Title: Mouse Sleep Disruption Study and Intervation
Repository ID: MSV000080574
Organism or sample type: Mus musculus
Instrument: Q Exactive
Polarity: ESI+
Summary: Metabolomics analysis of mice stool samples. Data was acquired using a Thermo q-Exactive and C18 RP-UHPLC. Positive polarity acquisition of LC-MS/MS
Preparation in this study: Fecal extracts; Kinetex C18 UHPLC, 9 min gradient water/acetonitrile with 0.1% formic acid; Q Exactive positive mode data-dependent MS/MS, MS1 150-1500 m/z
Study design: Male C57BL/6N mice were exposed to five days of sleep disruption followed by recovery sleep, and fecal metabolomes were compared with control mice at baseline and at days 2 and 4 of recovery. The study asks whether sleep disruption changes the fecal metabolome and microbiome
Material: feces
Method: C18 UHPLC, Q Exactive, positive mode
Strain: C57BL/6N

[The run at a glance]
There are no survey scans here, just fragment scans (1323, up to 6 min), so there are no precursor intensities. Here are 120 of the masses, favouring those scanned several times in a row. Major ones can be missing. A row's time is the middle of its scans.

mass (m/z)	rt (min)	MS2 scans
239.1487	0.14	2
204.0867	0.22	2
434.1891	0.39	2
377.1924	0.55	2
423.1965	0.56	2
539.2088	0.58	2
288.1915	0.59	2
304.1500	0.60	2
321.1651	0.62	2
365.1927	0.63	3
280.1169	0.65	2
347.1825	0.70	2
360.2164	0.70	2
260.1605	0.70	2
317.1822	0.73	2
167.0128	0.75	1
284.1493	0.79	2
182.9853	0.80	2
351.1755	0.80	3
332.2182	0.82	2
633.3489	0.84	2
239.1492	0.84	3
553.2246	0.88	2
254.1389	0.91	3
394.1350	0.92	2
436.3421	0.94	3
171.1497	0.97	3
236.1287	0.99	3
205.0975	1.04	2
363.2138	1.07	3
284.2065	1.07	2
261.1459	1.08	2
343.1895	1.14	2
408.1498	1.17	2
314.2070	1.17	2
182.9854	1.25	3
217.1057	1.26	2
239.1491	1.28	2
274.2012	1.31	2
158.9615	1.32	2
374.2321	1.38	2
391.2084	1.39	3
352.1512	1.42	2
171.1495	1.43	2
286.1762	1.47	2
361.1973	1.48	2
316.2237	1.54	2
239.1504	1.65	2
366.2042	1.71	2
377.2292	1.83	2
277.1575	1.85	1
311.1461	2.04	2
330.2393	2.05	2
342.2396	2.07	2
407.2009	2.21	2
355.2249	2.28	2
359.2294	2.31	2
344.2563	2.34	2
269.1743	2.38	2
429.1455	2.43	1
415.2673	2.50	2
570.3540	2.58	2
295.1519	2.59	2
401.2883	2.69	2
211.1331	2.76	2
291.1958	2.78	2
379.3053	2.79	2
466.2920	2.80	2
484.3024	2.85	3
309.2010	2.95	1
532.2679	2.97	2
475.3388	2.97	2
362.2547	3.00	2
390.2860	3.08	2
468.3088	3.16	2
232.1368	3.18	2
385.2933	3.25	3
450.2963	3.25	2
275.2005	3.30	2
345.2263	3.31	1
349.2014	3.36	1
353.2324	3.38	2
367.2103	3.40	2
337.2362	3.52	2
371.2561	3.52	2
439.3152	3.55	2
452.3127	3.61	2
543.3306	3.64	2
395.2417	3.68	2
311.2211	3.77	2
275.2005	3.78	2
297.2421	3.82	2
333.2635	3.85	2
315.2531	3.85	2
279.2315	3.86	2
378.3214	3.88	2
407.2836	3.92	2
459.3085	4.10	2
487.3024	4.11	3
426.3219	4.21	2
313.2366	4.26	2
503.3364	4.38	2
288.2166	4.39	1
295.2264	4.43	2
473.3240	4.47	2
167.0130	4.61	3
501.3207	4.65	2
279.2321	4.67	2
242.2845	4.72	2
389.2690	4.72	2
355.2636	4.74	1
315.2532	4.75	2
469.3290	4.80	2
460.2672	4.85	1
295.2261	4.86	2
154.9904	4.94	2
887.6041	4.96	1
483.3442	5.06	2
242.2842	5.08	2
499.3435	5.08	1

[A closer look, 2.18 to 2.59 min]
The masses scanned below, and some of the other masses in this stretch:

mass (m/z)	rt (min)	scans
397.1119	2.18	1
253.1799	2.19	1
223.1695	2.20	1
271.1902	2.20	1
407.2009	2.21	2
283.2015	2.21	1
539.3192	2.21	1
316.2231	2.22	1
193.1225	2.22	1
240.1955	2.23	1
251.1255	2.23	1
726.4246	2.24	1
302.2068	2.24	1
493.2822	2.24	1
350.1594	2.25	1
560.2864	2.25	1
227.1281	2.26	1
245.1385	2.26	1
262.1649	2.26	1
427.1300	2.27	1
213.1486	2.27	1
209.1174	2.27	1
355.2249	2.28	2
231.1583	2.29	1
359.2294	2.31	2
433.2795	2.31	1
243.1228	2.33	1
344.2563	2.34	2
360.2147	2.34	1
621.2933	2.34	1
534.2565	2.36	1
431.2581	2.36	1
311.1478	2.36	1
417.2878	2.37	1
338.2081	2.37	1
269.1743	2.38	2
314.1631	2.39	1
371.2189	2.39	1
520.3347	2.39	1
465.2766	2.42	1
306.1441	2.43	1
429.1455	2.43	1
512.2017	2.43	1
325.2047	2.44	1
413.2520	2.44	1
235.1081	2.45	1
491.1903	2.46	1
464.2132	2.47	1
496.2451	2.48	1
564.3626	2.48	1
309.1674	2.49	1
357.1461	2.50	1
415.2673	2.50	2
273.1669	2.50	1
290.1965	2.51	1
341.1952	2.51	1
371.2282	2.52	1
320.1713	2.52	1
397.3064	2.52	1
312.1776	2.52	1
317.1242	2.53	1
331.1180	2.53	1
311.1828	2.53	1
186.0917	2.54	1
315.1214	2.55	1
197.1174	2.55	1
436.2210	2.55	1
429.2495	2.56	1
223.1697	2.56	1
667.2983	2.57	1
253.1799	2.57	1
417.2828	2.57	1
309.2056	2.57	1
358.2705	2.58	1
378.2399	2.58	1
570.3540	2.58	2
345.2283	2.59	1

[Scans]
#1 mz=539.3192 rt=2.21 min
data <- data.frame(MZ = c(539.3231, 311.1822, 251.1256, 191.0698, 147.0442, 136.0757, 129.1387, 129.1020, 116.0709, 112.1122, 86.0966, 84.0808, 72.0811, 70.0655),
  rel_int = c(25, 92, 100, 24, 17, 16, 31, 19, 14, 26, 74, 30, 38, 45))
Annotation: Fragments with one fitting formula: 129.1387 C7H17N2+, 116.0709 C5H10NO2+, 112.1122 C7H14N+, 86.0966 C5H12N+, 84.0808 C5H10N+, 72.0811 C4H10N+, 70.0655 C4H8N+. Often a marker: 86.0966 (leucine or isoleucine immonium), 84.0808 (lysine or pipecolate immonium), 70.0655 (proline immonium); isomers are possible. Ranked ion formulas (unconfirmed): C25H43N6O7+ 0.25.

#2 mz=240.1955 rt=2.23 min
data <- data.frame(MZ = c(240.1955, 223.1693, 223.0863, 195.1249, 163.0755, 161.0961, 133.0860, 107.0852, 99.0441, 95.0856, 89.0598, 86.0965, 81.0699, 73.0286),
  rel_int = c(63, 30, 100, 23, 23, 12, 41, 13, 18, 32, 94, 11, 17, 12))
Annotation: Tentative composition C14H26NO2+. (p = 0.55).
Peaks:
- m/z 73.0286 C3H5O2+
- m/z 81.0699 C6H9+
- m/z 86.0965 C5H12N+
- m/z 95.0856 C7H11+
- m/z 99.0441 C5H7O2+
- m/z 107.0852 C8H11+
- m/z 223.1693 C14H23O2+
- m/z 240.1955 C14H26NO2+ precursor

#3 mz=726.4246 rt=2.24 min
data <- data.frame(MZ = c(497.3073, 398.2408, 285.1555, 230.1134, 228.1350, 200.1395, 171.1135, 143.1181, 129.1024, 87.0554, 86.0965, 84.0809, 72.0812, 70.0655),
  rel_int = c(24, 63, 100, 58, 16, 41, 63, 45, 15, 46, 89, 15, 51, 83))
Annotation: Fragments with one fitting formula: 143.1181 C7H15N2O+, 129.1024 C6H13N2O+, 87.0554 C3H7N2O+, 86.0965 C5H12N+, 84.0809 C5H10N+, 72.0812 C4H10N+, 70.0655 C4H8N+. Often a marker: 86.0965 (leucine or isoleucine immonium), 84.0809 (lysine or pipecolate immonium), 70.0655 (proline immonium); isomers are possible.

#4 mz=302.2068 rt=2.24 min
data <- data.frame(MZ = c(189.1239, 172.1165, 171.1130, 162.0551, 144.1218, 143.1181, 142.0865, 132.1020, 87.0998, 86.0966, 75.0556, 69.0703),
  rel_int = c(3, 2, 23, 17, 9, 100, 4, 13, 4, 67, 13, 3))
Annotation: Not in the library, but it fragments like ValylIsoleucine (CCC(C)C(NC(=O)C(N)C(C)C)C(=O)O) offset by +71.0371 = +C3H5NO. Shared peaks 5, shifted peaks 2. So [M+H]+ of C14H27N3O4. The scaffold is a hypothesis.
Peaks:
- m/z 86.0966 C5H12N+
- m/z 132.1020 C6H14NO2+
- m/z 143.1181 C7H15N2O+

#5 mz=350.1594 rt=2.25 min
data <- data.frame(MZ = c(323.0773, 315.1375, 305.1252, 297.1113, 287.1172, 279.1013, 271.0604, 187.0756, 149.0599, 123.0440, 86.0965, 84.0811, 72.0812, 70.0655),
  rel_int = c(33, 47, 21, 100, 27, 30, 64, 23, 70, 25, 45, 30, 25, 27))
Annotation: Fragments with one fitting formula: 86.0965 C5H12N+, 84.0811 C5H10N+, 72.0812 C4H10N+, 70.0655 C4H8N+. Often a marker: 86.0965 (leucine or isoleucine immonium), 84.0811 (lysine or pipecolate immonium), 70.0655 (proline immonium); isomers are possible. Ranked ion formulas (unconfirmed): C18H24NO6+ 0.50.

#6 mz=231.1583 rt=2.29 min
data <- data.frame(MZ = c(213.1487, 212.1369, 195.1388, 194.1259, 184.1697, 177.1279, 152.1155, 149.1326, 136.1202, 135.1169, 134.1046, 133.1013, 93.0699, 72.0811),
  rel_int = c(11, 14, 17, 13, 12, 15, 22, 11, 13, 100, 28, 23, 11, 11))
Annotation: Likely formula C12H22O4 ([M+H]+, ion C12H23O4+). (p = 0.98).
Peaks:
- m/z 93.0699 C7H9+
- m/z 133.1013 C10H13+
- m/z 135.1169 C10H15+
- m/z 149.1326 C11H17+
- m/z 177.1279 C12H17O+
- m/z 195.1388 C12H19O2+
- m/z 213.1487 C12H21O3+

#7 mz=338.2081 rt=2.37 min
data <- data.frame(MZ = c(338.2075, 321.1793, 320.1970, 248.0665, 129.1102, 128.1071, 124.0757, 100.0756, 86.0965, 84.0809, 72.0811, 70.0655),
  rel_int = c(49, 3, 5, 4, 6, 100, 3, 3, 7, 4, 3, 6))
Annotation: Tentative composition C17H28N3O4+. (p = 0.55).
Peaks:
- m/z 70.0655 C4H8N+
- m/z 84.0809 C5H10N+
- m/z 86.0965 C5H12N+
- m/z 128.1071 C7H14NO+
- m/z 320.1970 C17H26N3O3+
- m/z 338.2075 C17H28N3O4+ precursor

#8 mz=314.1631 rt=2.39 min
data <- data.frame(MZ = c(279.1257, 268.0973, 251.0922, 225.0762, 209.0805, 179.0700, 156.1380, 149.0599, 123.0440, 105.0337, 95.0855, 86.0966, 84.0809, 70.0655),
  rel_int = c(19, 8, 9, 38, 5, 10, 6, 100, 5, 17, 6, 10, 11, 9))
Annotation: Precursor loses H2O + NH3 to 279.1257. Fragments with one fitting formula: 95.0855 C7H11+, 86.0966 C5H12N+, 84.0809 C5H10N+, 70.0655 C4H8N+.

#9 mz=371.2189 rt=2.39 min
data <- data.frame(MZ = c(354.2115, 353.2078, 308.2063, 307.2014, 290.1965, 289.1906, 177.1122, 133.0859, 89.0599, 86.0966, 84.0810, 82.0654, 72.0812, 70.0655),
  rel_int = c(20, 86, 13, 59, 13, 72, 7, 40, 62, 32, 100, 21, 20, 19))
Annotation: Tentative composition C18H31N2O6+. (p = 0.77).
Peaks:
- m/z 70.0655 C4H8N+
- m/z 72.0812 C4H10N+
- m/z 82.0654 C5H8N+
- m/z 84.0810 C5H10N+
- m/z 86.0966 C5H12N+
- m/z 89.0599 C4H9O2+
- m/z 133.0859 C6H13O3+
- m/z 177.1122 C8H17O4+
- m/z 289.1906 C17H25N2O2+
- m/z 307.2014 C17H27N2O3+
- m/z 353.2078 C18H29N2O5+

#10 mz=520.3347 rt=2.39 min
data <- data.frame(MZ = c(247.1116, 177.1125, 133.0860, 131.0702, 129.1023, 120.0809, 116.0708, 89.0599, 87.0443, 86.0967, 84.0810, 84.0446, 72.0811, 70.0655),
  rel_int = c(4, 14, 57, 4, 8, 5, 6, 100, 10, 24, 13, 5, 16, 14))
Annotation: Ion formula C22H50NO12+; adduct and structure open. (p = 0.96). Likely class: Organooxygen compounds.
Peaks:
- m/z 87.0443 C4H7O2+
- m/z 89.0599 C4H9O2+
- m/z 133.0860 C6H13O3+
- m/z 177.1125 C8H17O4+
- m/z 247.1116 C18H15O+

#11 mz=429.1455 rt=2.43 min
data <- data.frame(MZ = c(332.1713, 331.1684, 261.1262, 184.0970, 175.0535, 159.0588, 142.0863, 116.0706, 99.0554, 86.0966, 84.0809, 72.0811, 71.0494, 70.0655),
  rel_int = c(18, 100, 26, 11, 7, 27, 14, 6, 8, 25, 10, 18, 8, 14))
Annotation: Likely formula C15H29N2O8PS ([M+H]+, ion C15H30N2O8PS+). (p = 0.94). Likely class: Carboxylic acids and derivatives.
Ranked candidates for C15H29N2O8PS [M+H]+:
- butanoyl-4'-phosphopantetheine, CCCC(=O)SCCNC(=O)CCNC(=O)C(O)C(C)(C)COP(=O)(O)O (48%)
- something else (52%)
Peaks:
- m/z 70.0655 C4H8N+
- m/z 71.0494 C4H7O+
- m/z 72.0811 C4H10N+
- m/z 84.0809 C5H10N+
- m/z 86.0966 C5H12N+
- m/z 99.0554 C4H7N2O+
- m/z 116.0706 C5H10NO2+
- m/z 142.0863 C7H12NO2+
- m/z 159.0588 C6H11N2OS+
- m/z 184.0970 C9H14NO3+
- m/z 331.1684 C15H27N2O4S+

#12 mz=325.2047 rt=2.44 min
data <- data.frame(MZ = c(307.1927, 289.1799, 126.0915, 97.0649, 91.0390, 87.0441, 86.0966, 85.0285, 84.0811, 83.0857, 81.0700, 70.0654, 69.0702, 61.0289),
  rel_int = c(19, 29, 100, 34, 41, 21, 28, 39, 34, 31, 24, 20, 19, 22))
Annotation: Fragments with one fitting formula: 126.0915 C7H12NO+, 97.0649 C6H9O+, 91.0390 C3H7O3+, 87.0441 C4H7O2+, 86.0966 C5H12N+, 85.0285 C4H5O2+, 84.0811 C5H10N+, 83.0857 C6H11+, 81.0700 C6H9+, 70.0654 C4H8N+, 69.0702 C5H9+, 61.0289 C2H5O2+. Often a marker: 86.0966 (leucine or isoleucine immonium), 84.0811 (lysine or pipecolate immonium), 70.0654 (proline immonium); isomers are possible.

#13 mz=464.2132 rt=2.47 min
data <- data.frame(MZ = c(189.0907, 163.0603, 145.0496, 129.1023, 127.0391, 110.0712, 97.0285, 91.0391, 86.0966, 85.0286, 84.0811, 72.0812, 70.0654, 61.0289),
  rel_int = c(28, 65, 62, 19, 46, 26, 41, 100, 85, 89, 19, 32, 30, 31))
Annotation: Ion formula C20H34NO11+; adduct and structure open. (p = 1.00). Likely class: Organooxygen compounds.
Peaks:
- m/z 61.0289 C2H5O2+
- m/z 85.0286 C4H5O2+
- m/z 91.0391 C3H7O3+
- m/z 97.0285 C5H5O2+
- m/z 127.0391 C6H7O3+
- m/z 145.0496 C6H9O4+
- m/z 163.0603 C6H11O5+
- m/z 189.0907 C12H13O2+

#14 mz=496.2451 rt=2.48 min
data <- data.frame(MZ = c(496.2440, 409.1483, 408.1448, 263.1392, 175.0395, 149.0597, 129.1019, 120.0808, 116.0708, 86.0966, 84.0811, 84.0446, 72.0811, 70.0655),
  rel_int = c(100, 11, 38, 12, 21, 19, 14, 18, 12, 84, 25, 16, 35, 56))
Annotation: Tentative composition C27H34N3O6+. (p = 0.57).
Ranked candidates for C27H33N3O6 [M+H]+:
- COc1c2ccc(c1OC)Oc1cc(ccc1O)C=CC(=O)NCCCNCCCCNC(=O)C=C2 (9%)
- COc1cc2cc(OC)c1C=CC(=O)NCCCCNCCCNC(=O)C=Cc1ccc(O)c(c1)O2 (5%)
- COc1cc2ccc1Oc1cc(cc(OC)c1O)C=CC(=O)NCCCCNCCCNC(=O)C=C2 (in silico) (4%)
- something else (82%)
Peaks:
- m/z 70.0655 C4H8N+
- m/z 72.0811 C4H10N+
- m/z 84.0446 C4H6NO+
- m/z 84.0811 C5H10N+
- m/z 86.0966 C5H12N+
- m/z 116.0708 C5H10NO2+
- m/z 120.0808 C8H10N+
- m/z 129.1019 C6H13N2O+
- m/z 149.0597 C9H9O2+
- m/z 175.0395 C10H7O3+
- m/z 263.1392 C14H19N2O3+
- m/z 408.1448 C23H22NO6+
- m/z 496.2440 C27H34N3O6+ precursor

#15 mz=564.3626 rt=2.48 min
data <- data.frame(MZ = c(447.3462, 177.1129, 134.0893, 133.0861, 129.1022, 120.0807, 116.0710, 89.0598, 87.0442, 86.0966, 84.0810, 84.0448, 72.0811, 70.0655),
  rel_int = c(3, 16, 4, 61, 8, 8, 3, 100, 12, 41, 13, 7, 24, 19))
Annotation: Ion formula C24H54NO13+; adduct and structure open. (p = 1.00). Likely class: Organooxygen compounds.
Peaks:
- m/z 87.0442 C4H7O2+
- m/z 89.0598 C4H9O2+
- m/z 133.0861 C6H13O3+
- m/z 177.1129 C8H17O4+

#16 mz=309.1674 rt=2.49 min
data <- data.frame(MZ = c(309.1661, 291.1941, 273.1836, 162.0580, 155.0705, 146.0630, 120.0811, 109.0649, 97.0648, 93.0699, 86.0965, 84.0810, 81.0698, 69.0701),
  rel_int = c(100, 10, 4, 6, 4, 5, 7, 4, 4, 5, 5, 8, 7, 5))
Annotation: Fragments with one fitting formula: 155.0705 C8H11O3+, 120.0811 C8H10N+, 109.0649 C7H9O+, 93.0699 C7H9+, 86.0965 C5H12N+, 84.0810 C5H10N+, 81.0698 C6H9+, 69.0701 C5H9+. Often a marker: 120.0811 (phenylalanine immonium), 86.0965 (leucine or isoleucine immonium), 84.0810 (lysine or pipecolate immonium); isomers are possible.

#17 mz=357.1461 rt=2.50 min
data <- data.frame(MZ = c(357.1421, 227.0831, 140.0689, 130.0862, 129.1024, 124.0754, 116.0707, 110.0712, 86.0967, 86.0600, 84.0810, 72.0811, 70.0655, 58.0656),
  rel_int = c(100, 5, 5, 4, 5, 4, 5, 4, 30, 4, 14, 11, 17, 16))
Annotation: Fragments with one fitting formula: 129.1024 C6H13N2O+, 116.0707 C5H10NO2+, 110.0712 C5H8N3+, 86.0967 C5H12N+, 86.0600 C4H8NO+, 84.0810 C5H10N+, 72.0811 C4H10N+, 70.0655 C4H8N+, 58.0656 C3H8N+. Often a marker: 86.0967 (leucine or isoleucine immonium), 84.0810 (lysine or pipecolate immonium), 70.0655 (proline immonium); isomers are possible.

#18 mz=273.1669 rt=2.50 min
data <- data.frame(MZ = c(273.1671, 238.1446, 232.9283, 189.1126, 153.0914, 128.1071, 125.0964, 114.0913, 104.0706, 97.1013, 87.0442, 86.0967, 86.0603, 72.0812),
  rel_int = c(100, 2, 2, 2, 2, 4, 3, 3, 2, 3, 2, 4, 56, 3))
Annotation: Likely inorganic or metal-containing ion. This scan alone may not settle the call. (p = 0.78)

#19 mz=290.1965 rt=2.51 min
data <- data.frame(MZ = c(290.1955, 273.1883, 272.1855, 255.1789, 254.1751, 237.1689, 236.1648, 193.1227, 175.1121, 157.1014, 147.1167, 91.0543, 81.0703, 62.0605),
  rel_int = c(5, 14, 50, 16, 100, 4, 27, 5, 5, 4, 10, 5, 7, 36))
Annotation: Likely formula C14H27NO5 ([M+H]+, ion C14H28NO5+). (p = 0.97).
Peaks:
- m/z 62.0605 C2H8NO+
- m/z 81.0703 C6H9+
- m/z 91.0543 C7H7+
- m/z 147.1167 C11H15+
- m/z 157.1014 C12H13+
- m/z 175.1121 C12H15O+
- m/z 193.1227 C12H17O2+
- m/z 236.1648 C14H22NO2+
- m/z 254.1751 C14H24NO3+
- m/z 272.1855 C14H26NO4+
- m/z 290.1955 C14H28NO5+ precursor

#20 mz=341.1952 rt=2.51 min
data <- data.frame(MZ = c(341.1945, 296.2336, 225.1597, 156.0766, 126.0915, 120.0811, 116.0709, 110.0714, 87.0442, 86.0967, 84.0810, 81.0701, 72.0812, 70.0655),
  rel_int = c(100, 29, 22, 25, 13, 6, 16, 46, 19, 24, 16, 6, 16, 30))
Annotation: Fragments with one fitting formula: 156.0766 C6H10N3O2+, 126.0915 C7H12NO+, 120.0811 C8H10N+, 116.0709 C5H10NO2+, 110.0714 C5H8N3+, 87.0442 C4H7O2+, 86.0967 C5H12N+, 84.0810 C5H10N+, 81.0701 C6H9+, 72.0812 C4H10N+, 70.0655 C4H8N+. Often a marker: 110.0714 (histidine immonium), 86.0967 (leucine or isoleucine immonium), 84.0810 (lysine or pipecolate immonium); isomers are possible.

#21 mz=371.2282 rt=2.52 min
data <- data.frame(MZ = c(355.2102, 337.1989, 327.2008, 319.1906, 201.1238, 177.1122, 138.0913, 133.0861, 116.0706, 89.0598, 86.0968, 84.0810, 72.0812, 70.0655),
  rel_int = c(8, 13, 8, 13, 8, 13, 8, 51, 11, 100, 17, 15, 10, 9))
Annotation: Fragments with one fitting formula: 133.0861 C6H13O3+, 116.0706 C5H10NO2+, 89.0598 C4H9O2+, 86.0968 C5H12N+, 84.0810 C5H10N+, 72.0812 C4H10N+, 70.0655 C4H8N+. Often a marker: 133.0861 (polyethylene glycol unit), 89.0598 (polyethylene glycol unit), 86.0968 (leucine or isoleucine immonium); isomers are possible.

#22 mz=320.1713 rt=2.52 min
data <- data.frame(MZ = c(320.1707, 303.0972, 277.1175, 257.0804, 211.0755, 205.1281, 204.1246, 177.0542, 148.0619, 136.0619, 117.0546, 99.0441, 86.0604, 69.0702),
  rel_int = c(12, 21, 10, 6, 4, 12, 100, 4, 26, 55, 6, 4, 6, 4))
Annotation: Likely formula C15H21N5O3 ([M+H]+, ion C15H22N5O3+). (p = 0.96).
Peaks:
- m/z 69.0702 C5H9+
- m/z 86.0604 C4H8NO+
- m/z 117.0546 C5H9O3+
- m/z 136.0619 C5H6N5+
- m/z 148.0619 C6H6N5+
- m/z 177.0542 C10H9O3+
- m/z 204.1246 C10H14N5+
- m/z 277.1175 C12H15N5O3+•
- m/z 320.1707 C15H22N5O3+ precursor

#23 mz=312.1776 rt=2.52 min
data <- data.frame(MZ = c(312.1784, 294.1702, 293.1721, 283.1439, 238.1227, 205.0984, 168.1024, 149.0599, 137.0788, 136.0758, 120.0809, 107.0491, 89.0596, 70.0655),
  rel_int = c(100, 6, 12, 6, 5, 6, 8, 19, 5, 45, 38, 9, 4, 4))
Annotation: Appears at about the same time as scan 19, and the two masses fit one molecule, C14H27NO5, as [M+H]+ there and [M+Na]+ here. The ion is then C14H27NNaO5+.
Peaks:
- m/z 70.0655 C4H8N+
- m/z 89.0596 C4H9O2+
- m/z 107.0491 C7H7O+
- m/z 120.0809 C8H10N+
- m/z 136.0758 C8H10NO+
- m/z 149.0599 C9H9O2+
- m/z 168.1024 C9H14NO2+
- m/z 312.1784 C14H27NNaO5+ precursor

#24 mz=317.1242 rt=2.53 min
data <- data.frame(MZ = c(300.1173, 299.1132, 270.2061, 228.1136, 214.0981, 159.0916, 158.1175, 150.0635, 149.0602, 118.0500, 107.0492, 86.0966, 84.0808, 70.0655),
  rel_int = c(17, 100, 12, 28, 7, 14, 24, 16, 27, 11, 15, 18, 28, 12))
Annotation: Likely formula C15H16N4O4 ([M+H]+, ion C15H17N4O4+). (p = 0.78).
Peaks:
- m/z 70.0655 C4H8N+
- m/z 84.0808 C5H10N+
- m/z 86.0966 C5H12N+
- m/z 107.0492 C7H7O+
- m/z 118.0500 C4H8NO3+
- m/z 149.0602 C9H9O2+
- m/z 159.0916 C10H11N2+
- m/z 214.0981 C12H12N3O+
- m/z 228.1136 C13H14N3O+
- m/z 299.1132 C15H15N4O3+

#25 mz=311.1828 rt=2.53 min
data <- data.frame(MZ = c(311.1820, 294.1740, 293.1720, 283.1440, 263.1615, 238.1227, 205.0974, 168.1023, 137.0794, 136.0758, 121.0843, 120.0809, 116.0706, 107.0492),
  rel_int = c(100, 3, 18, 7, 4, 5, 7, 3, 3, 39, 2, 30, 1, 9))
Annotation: Precursor loses H2O to 293.1720. Fragments with one fitting formula: 136.0758 C8H10NO+, 120.0809 C8H10N+, 107.0492 C7H7O+. Often a marker: 136.0758 (tyrosine immonium), 120.0809 (phenylalanine immonium); isomers are possible.

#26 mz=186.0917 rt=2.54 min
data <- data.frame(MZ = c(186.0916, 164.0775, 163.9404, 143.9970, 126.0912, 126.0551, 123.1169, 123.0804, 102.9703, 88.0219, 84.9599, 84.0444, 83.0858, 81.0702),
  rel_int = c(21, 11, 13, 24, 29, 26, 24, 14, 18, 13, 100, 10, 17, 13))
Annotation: Ion formula C12H12NO+; adduct and structure open. May be an in-source fragment. Some main peaks are unassigned, so the spectrum may be mixed.

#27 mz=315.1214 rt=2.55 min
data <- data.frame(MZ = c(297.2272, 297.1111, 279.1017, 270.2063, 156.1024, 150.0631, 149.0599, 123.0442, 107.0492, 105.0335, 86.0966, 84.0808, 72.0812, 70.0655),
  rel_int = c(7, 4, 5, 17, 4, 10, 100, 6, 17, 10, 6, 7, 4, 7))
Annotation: Likely formula C18H18O5 ([M+H]+, ion C18H19O5+). (p = 0.79).
Ranked candidates for C18H18O5 [M+H]+:
- 5-Hydroxyenterolactone, O=C1OCC(Cc2cccc(O)c2)C1Cc1cc(O)cc(O)c1 (10%)
- 4-Hydroxyenterolactone, O=C1OCC(Cc2cccc(O)c2)C1Cc1ccc(O)c(O)c1 (6%)
- 4'-Hydroxyenterolactone, O=C1OCC(Cc2ccc(O)c(O)c2)C1Cc1cccc(O)c1 (4%)
- 6'-Hydroxyenterolactone, O=C1OCC(Cc2cc(O)ccc2O)C1Cc1cccc(O)c1 (3%)
- something else (77%)
Peaks:
- m/z 105.0335 C7H5O+
- m/z 107.0492 C7H7O+
- m/z 123.0442 C7H7O2+
- m/z 149.0599 C9H9O2+
- m/z 279.1017 C18H15O3+

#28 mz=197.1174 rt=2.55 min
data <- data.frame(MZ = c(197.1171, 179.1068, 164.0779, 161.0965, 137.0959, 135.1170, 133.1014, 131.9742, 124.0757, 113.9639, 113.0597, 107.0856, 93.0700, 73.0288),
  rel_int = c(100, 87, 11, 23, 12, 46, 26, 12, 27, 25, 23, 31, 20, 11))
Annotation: Tentative: Loliolide (C11H16O3, [M+H]+), CC1(C)CC(O)CC2(C)OC(=O)C=C12, or a close isomer. Compound class: Organoheterocyclic compounds / Benzofurans.
Peaks:
- m/z 93.0700 C7H9+
- m/z 107.0856 C8H11+
- m/z 113.0597 C6H9O2+
- m/z 133.1014 C10H13+
- m/z 135.1170 C10H15+
- m/z 137.0959 C9H13O+
- m/z 161.0965 C11H13O+
- m/z 179.1068 C11H15O2+
- m/z 197.1171 C11H17O3+ precursor

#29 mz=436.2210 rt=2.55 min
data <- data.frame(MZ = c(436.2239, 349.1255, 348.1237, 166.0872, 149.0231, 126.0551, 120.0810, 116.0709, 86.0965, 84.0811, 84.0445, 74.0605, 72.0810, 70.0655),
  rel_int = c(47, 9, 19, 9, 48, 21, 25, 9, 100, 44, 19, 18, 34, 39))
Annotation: Likely formula C25H29N3O4 ([M+H]+, ion C25H30N3O4+). This scan alone may not settle the call. (p = 0.73).
Ranked candidates for C25H29N3O4 [M+H]+:
- Cadabicine, O=C1C=Cc2ccc(O)c(c2)Oc2ccc(cc2)C=CC(=O)NCCCNCCCCN1 (16%)
- O=C1C=Cc2ccc(cc2)Oc2cc(ccc2O)C=CC(=O)NCCCNCCCCN1 (in silico) (4%)
- something else (80%)
Peaks:
- m/z 70.0655 C4H8N+
- m/z 72.0810 C4H10N+
- m/z 74.0605 C3H8NO+
- m/z 84.0445 C4H6NO+
- m/z 84.0811 C5H10N+
- m/z 86.0965 C5H12N+
- m/z 116.0709 C5H10NO2+
- m/z 120.0810 C8H10N+
- m/z 126.0551 C6H8NO2+
- m/z 149.0231 C8H5O3+
- m/z 166.0872 C9H12NO2+
- m/z 348.1237 C21H18NO4+
- m/z 436.2239 C25H30N3O4+ precursor

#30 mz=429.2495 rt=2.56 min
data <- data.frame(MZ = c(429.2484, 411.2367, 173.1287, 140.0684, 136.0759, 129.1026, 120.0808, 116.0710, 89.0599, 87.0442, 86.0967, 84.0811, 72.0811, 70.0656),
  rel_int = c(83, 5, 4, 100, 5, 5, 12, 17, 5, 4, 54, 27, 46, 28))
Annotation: Tentative composition C23H33N4O4+. This ion alone may not settle the call. (p = 0.73).
Peaks:
- m/z 70.0656 C4H8N+
- m/z 72.0811 C4H10N+
- m/z 84.0811 C5H10N+
- m/z 86.0967 C5H12N+
- m/z 87.0442 C4H7O2+
- m/z 116.0710 C5H10NO2+
- m/z 120.0808 C8H10N+
- m/z 129.1026 C6H13N2O+
- m/z 136.0759 C8H10NO+
- m/z 140.0684 C5H8N4O+•
- m/z 173.1287 C8H17N2O2+
- m/z 429.2484 C23H33N4O4+ precursor

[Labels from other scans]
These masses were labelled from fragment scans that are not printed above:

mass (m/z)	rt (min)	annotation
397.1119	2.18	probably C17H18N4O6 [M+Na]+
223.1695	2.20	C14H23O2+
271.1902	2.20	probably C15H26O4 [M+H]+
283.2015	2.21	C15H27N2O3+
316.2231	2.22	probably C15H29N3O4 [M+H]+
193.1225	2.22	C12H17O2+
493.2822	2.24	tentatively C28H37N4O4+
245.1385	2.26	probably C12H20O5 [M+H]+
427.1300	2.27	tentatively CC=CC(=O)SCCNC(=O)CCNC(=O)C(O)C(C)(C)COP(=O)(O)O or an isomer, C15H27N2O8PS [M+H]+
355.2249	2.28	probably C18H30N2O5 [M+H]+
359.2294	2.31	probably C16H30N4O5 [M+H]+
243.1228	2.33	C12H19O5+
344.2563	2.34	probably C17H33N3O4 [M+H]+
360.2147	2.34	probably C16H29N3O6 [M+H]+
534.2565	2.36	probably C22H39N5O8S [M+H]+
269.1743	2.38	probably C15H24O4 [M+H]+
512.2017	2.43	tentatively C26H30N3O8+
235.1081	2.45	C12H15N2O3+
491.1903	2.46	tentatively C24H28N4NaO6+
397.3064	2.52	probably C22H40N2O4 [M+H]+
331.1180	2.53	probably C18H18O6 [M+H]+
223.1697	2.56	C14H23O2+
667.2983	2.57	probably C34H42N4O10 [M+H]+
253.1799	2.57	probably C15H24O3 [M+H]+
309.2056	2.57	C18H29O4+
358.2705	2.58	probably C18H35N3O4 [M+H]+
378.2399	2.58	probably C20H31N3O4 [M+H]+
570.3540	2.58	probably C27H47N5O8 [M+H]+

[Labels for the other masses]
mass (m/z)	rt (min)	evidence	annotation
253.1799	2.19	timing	probably [M+H-H2O]+ of the molecule that gives 271.1902 (C15H26O4)
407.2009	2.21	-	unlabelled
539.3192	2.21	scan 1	unlabelled
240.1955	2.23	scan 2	tentatively C14H26NO2+
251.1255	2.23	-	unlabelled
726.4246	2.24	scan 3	unlabelled
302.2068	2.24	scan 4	probably C14H27N3O4 [M+H]+
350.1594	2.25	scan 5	unlabelled
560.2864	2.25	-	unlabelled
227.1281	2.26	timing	probably [M+H-H2O]+ of the molecule that gives 245.1385 (C12H20O5)
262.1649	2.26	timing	probably [M+NH4]+ of the molecule that gives 245.1385 (C12H20O5)
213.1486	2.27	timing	probably [M+H-H2O]+ of the molecule that gives 231.1583 (C12H22O4)
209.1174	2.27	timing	probably [M+H-2H2O]+ of the molecule that gives 245.1385 (C12H20O5)
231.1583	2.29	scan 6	probably C12H22O4 [M+H]+
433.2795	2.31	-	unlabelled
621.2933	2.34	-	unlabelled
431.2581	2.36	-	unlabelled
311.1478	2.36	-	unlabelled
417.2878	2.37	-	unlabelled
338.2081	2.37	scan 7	tentatively C17H28N3O4+
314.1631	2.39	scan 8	unlabelled
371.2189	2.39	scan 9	tentatively C18H31N2O6+
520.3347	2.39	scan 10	C22H50NO12+
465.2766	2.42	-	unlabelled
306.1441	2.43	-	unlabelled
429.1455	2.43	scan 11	probably C15H29N2O8PS [M+H]+
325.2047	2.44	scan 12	unlabelled
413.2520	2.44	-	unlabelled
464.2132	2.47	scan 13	C20H34NO11+
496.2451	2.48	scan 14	tentatively C27H34N3O6+
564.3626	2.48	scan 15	C24H54NO13+
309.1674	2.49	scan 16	unlabelled
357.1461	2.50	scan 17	unlabelled
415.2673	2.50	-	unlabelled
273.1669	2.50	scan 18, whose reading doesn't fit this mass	unlabelled
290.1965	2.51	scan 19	probably C14H27NO5 [M+H]+
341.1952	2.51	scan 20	unlabelled
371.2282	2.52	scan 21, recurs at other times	unlabelled (perhaps background, or a peak's tail)
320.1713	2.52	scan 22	probably C15H21N5O3 [M+H]+
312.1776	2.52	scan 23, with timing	probably [M+Na]+ of the molecule that gives 290.1965 (C14H27NO5)
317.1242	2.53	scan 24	probably C15H16N4O4 [M+H]+
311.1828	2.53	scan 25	unlabelled
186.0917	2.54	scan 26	probably C12H12NO+ (the spectrum may be mixed)
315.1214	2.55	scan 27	probably C18H18O5 [M+H]+
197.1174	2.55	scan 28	tentatively Loliolide or an isomer, C11H16O3 [M+H]+
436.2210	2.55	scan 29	probably C25H29N3O4 [M+H]+
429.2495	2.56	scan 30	tentatively C23H33N4O4+
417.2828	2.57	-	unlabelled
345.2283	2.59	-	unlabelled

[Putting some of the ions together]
- At 2.20 min, 2 masses probably come from one molecule, C15H26O4: 271.1902 [M+H]+ and 253.1799 [M+H-H2O]+.
- At 2.26 min, 4 masses probably come from one molecule, C12H20O5: 245.1385 [M+H]+, 262.1649 [M+NH4]+, 227.1281 [M+H-H2O]+ and 209.1174 [M+H-2H2O]+.
- At 2.29 min, 2 masses probably come from one molecule, C12H22O4: 231.1583 [M+H]+ and 213.1486 [M+H-H2O]+.
- At 2.51 min, 2 masses probably come from one molecule, C14H27NO5: 290.1965 [M+H]+ and 312.1776 [M+Na]+.